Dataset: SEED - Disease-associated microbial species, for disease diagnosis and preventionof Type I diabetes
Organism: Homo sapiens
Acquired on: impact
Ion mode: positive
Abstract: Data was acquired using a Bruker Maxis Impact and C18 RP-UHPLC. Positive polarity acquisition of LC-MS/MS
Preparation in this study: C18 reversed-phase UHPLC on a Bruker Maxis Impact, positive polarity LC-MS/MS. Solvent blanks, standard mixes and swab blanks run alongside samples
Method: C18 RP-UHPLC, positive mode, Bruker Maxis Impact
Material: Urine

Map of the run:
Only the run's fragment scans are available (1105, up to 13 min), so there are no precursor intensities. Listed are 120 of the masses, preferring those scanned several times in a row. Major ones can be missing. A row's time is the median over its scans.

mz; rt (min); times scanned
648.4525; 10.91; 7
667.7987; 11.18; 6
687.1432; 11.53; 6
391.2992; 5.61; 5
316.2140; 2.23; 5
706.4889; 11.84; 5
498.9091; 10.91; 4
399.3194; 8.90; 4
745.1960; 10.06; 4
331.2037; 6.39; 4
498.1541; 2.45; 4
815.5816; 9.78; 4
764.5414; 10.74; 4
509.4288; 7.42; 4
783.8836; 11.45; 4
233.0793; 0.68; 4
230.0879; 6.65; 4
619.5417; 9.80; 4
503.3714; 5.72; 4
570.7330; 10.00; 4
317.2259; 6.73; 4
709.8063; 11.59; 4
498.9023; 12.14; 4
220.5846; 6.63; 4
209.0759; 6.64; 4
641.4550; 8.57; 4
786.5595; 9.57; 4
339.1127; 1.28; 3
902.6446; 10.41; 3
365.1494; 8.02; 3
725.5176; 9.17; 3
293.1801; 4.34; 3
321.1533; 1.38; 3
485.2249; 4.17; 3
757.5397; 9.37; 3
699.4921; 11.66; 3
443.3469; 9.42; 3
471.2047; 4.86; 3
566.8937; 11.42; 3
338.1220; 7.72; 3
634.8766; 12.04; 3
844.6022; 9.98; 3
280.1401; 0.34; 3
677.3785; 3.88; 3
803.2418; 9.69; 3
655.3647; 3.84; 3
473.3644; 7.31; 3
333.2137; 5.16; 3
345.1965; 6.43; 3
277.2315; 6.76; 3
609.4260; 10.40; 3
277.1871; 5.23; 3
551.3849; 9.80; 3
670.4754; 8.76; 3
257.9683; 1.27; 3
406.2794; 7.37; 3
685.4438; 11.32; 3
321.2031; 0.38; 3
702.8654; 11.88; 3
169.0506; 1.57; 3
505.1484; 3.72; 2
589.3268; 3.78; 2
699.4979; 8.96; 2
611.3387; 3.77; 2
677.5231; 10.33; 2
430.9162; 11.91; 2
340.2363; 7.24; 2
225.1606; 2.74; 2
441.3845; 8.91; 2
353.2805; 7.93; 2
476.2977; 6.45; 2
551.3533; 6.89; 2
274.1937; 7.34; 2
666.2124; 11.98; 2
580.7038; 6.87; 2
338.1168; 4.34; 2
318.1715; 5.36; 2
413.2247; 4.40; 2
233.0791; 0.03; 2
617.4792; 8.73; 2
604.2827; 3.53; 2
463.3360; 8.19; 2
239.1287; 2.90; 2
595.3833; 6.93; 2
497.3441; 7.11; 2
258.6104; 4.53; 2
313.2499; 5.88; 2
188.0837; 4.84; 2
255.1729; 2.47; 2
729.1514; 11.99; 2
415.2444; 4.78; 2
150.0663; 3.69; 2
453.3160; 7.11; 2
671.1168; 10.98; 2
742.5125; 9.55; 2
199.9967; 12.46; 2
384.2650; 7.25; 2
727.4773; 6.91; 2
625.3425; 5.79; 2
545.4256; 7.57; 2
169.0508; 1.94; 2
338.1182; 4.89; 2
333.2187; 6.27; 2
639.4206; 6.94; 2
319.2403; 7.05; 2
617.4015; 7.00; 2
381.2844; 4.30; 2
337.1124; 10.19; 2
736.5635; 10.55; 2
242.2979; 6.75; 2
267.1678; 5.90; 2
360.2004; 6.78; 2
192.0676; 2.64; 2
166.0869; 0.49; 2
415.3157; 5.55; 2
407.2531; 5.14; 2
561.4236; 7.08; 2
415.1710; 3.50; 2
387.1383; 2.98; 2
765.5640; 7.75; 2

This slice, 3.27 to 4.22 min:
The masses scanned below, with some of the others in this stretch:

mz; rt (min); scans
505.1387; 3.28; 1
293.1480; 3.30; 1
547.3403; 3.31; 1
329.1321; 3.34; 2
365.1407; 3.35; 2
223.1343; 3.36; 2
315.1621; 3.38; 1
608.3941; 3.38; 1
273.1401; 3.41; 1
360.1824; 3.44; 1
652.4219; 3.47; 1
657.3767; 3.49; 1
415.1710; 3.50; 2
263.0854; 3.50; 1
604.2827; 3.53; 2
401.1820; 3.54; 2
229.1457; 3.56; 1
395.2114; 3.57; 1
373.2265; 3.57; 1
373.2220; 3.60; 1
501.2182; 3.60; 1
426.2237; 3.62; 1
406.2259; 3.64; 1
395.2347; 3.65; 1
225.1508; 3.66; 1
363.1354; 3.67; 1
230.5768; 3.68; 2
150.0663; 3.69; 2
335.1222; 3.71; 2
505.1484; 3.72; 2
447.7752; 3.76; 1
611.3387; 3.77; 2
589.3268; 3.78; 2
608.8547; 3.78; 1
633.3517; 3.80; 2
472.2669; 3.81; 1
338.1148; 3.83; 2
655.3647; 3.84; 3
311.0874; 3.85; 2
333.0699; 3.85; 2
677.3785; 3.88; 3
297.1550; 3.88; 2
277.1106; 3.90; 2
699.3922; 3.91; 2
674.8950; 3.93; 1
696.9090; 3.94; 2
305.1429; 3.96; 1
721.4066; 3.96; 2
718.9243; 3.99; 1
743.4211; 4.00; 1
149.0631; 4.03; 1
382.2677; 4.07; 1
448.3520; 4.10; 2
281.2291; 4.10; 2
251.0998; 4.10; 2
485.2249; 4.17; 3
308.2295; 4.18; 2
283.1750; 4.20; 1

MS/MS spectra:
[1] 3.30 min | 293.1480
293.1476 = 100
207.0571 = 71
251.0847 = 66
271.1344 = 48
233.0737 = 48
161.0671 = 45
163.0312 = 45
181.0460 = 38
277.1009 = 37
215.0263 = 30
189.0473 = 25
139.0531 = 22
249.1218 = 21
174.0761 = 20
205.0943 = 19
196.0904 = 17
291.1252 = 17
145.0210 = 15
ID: Ion formula probably C13H22N2NaO4+. A better scan would help confirm this. Much of the strong signal is not assigned to this ion.

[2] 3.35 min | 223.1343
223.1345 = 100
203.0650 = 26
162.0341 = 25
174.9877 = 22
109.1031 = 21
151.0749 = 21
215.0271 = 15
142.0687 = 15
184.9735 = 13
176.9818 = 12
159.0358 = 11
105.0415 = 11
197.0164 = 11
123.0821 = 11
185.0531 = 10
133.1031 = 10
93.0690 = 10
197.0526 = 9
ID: Ion formula probably C13H19O3+. A better scan would help confirm this. Much of the strong signal is not assigned to this ion.

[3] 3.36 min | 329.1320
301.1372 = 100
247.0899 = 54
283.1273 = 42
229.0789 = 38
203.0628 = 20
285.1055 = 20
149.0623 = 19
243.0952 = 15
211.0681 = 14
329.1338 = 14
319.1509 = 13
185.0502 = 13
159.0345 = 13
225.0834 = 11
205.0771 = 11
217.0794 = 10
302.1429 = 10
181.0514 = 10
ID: Neutral losses: CO to 301.1372, CH2O2 to 283.1273. Tentative formulas, best first: C18H21N2O2S+ 0.62; C18H18FN2O3+ 0.38. If right, neutral C18H20N2O2S, [M+H]+. If C18H21N2O2S+: assigned product ions: 301.1372 C17H21N2OS+, 285.1055 C16H17N2OS+, 283.1273 C17H19N2S+, 247.0899 C13H15N2OS+, 243.0952 C14H15N2S+, 217.0794 C12H13N2S+, 205.0771 C14H9N2+, 203.0628 C11H11N2S+, 149.0623 C6H13O2S+.

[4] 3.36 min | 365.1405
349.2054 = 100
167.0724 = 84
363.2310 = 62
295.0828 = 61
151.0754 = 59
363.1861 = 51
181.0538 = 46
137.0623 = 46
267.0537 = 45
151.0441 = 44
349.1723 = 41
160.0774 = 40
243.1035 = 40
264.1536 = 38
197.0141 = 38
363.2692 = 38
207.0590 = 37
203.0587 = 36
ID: No confident match or formula.

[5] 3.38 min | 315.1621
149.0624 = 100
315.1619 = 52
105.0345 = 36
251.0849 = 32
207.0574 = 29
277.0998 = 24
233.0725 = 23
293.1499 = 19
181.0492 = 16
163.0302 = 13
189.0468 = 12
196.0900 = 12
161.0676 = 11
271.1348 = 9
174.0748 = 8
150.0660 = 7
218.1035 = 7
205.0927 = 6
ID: Ion formula probably C19H23O4+. Much of the strong signal is not assigned to this ion.

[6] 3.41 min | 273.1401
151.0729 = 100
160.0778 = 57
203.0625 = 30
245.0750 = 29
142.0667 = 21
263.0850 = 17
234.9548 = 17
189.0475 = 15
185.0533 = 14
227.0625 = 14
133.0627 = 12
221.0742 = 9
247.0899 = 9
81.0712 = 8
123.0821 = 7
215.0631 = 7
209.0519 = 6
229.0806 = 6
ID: Likely calcium adduct ion: CaC12H25O4+.

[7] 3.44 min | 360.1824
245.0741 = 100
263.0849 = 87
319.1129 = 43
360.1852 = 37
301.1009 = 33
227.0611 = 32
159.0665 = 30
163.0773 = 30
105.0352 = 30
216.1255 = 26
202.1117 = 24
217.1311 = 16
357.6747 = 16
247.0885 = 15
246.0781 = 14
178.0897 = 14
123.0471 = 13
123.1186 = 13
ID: Low-mass fragments fit 123.1186 C9H15+.

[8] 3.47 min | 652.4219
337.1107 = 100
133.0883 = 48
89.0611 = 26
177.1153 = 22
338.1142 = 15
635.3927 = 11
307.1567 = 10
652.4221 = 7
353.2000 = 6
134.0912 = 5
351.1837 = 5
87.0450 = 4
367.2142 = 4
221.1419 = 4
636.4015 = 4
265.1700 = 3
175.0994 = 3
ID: Neutral losses: NH3 to 635.3927. Low-mass fragments fit 89.0611 C4H9O2+.

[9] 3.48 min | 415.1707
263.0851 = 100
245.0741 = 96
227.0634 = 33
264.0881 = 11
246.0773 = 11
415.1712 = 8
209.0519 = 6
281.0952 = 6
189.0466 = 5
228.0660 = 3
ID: Tentative formulas, best first: C22H27N2O4S+ 0.19.

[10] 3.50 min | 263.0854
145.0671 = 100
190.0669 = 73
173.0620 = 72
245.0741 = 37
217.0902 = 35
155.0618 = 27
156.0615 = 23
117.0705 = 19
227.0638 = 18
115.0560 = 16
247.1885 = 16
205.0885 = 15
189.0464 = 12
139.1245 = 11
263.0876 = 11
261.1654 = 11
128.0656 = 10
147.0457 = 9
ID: Neutral losses: H2O to 245.0741, 2 H2O to 227.0638. Tentative formulas, best first: C13H15N2O2S+ 0.70; C13H12FN2O3+ 0.23. If right, neutral C13H14N2O2S, [M+H]+. If C13H15N2O2S+: assigned ions: 245.0741 C13H13N2OS+, 227.0638 C13H11N2S+, 190.0669 C11H12NS+, 189.0464 C10H9N2S+, 155.0618 C10H7N2+, 117.0705 C9H9+.

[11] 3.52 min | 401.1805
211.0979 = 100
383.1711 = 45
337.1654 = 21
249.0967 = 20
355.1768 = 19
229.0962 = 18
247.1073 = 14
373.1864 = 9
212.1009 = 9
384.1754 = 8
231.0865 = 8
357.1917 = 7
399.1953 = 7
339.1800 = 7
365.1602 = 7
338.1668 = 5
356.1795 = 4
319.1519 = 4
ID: Neutral losses: H2O to 383.1711, CH2O2 to 355.1768, CH2O2 + H2O to 337.1654. Tentative formulas, best first: C20H25N4O5+ 0.14.

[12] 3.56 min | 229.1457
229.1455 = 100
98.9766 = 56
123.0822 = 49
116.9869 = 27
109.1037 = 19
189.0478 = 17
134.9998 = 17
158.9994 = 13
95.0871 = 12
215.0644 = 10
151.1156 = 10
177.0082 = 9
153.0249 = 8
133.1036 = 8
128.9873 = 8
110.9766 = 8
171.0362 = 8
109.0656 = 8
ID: Ion formula probably C12H21O4+. A better scan would help confirm this.

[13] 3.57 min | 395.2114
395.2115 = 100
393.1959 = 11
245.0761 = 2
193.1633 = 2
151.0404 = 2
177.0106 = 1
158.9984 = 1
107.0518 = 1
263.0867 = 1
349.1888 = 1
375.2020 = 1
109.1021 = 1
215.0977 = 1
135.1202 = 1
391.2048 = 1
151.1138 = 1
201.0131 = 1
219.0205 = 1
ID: Neutral losses: HF to 375.2020. Low-mass fragments fit 151.1138 C10H15O+, 109.1021 C8H13+.

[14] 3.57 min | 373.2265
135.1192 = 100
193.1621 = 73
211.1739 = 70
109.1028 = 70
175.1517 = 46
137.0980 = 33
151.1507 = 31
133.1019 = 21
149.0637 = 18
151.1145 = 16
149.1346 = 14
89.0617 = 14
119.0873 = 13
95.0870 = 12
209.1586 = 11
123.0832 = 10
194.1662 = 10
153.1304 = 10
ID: Ion formula probably C19H33O7+. A better scan would help confirm this. Much of the strong signal is not assigned to this ion.

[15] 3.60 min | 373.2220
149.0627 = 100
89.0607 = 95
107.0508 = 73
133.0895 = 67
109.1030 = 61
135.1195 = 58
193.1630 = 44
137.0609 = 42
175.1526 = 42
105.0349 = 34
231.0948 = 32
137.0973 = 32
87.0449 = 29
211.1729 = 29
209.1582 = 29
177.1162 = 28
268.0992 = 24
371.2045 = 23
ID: Composition C19H33O7+; not identified further. A better scan would help confirm this. Much of the strong signal is not assigned to this ion.

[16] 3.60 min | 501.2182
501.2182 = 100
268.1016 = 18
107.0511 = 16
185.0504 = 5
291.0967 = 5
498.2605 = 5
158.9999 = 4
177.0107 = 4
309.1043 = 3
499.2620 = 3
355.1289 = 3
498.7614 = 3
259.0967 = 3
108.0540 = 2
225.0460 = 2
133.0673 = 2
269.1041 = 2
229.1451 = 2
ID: Likely calcium adduct ion: CaC18H39NO12+.

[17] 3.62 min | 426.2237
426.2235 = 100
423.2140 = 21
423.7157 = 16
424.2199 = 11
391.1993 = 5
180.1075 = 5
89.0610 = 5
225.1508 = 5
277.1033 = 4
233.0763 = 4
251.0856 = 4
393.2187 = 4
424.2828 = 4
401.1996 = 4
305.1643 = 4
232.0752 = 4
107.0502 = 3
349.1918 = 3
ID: Ion formula probably C18H34NO10+. The selected precursor is its M+2 isotope peak.

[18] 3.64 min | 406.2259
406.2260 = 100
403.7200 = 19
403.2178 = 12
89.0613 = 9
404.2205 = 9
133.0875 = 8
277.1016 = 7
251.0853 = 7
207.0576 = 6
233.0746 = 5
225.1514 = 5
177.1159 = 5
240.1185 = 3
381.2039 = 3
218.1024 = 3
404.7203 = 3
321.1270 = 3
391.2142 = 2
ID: Low-mass fragments fit 89.0613 C4H9O2+.

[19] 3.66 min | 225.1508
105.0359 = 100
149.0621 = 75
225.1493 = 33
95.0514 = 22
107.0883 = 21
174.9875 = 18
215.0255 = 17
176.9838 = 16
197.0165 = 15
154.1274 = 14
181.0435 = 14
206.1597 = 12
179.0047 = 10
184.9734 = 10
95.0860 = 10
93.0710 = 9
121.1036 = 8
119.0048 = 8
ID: Ion formula probably C13H21O3+. A better scan would help confirm this. Much of the strong signal is not assigned to this ion.

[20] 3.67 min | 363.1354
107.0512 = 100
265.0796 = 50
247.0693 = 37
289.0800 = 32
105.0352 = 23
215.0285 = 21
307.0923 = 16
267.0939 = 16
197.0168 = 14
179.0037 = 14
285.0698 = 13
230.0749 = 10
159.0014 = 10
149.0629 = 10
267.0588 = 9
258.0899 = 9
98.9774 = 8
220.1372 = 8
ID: Tentative formulas, best first: C18H23N2O4S+ 0.10.

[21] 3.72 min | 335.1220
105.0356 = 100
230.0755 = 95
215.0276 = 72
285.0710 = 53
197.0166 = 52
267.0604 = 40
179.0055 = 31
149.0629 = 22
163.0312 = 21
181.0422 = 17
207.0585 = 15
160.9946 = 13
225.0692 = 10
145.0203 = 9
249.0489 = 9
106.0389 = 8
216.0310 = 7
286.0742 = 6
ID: Neutral losses: C5H8 to 267.0604.

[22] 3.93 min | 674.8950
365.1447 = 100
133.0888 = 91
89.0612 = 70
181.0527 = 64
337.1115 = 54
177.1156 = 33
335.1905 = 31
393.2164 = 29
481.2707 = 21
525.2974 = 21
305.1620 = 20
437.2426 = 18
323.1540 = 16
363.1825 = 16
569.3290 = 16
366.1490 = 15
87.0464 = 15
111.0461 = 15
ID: Low-mass fragments fit 111.0461 C6H7O2+, 89.0612 C4H9O2+.

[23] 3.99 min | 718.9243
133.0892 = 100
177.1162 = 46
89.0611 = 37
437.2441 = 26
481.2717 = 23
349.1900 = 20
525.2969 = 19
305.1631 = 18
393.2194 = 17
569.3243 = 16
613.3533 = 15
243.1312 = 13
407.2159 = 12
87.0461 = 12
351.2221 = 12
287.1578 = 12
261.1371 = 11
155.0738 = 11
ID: Low-mass fragments fit 89.0611 C4H9O2+, 87.0461 C4H7O2+.

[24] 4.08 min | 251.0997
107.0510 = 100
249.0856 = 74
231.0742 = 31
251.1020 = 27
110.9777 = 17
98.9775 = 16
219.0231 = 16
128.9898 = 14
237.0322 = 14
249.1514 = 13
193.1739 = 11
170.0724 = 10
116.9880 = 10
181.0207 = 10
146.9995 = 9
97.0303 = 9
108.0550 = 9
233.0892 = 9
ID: Low-mass fragments fit 97.0303 C5H5O2+.

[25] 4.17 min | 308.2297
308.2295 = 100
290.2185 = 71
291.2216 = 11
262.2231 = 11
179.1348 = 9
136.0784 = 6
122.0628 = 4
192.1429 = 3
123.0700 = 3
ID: Neutral losses: H2O to 290.2185, CH2O2 to 262.2231.

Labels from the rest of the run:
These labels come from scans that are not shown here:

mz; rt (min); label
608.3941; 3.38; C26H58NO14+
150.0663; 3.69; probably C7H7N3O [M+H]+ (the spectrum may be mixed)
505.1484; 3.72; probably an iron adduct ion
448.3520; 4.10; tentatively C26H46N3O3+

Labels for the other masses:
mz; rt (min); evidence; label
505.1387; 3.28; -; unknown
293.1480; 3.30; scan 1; tentatively C13H22N2NaO4+ (the spectrum may be mixed)
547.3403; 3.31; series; likely a PEG-type polymer or detergent, in a series 44.026 Da apart in neutral mass
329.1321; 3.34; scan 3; unknown
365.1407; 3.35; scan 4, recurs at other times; unknown (perhaps background, or a peak's tail)
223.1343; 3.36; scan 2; tentatively C13H19O3+ (the spectrum may be mixed)
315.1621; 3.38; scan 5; tentatively C19H23O4+ (the spectrum may be mixed)
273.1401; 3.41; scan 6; probably a calcium adduct ion
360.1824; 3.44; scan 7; unknown
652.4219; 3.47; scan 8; unknown
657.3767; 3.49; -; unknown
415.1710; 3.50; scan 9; unknown
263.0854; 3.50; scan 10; unknown
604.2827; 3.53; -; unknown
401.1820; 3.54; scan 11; unknown
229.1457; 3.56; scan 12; tentatively C12H21O4+
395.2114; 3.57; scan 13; unknown
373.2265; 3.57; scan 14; tentatively C19H33O7+ (the spectrum may be mixed)
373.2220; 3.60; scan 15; probably C19H33O7+ (the spectrum may be mixed)
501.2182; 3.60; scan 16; probably a calcium adduct ion
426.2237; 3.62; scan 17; perhaps an isotope peak of C18H34NO10+
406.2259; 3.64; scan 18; unknown
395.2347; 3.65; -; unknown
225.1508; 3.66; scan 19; tentatively C13H21O3+ (the spectrum may be mixed)
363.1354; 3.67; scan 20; unknown
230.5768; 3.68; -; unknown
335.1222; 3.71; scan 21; unknown
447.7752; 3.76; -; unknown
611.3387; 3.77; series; likely a PEG-type polymer or detergent, in a series 44.026 Da apart in neutral mass
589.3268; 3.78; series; likely a PEG-type polymer or detergent, in a series 44.026 Da apart in neutral mass
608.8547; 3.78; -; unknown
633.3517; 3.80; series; likely a PEG-type polymer or detergent, in a series 44.026 Da apart in neutral mass
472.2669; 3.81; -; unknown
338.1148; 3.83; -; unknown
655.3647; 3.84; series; likely a PEG-type polymer or detergent, in a series 44.026 Da apart in neutral mass
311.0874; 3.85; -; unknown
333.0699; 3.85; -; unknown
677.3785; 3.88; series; likely a PEG-type polymer or detergent, in a series 44.026 Da apart in neutral mass
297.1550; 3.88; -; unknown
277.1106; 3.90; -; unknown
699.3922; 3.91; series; likely a PEG-type polymer or detergent, in a series 44.026 Da apart in neutral mass
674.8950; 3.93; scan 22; unknown
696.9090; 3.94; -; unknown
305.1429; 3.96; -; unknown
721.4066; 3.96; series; likely a PEG-type polymer or detergent, in a series 44.026 Da apart in neutral mass
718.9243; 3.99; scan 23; unknown
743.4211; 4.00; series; likely a PEG-type polymer or detergent, in a series 44.026 Da apart in neutral mass
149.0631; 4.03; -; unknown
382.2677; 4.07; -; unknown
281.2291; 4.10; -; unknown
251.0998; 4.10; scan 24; unknown
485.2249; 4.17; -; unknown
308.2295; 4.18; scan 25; unknown
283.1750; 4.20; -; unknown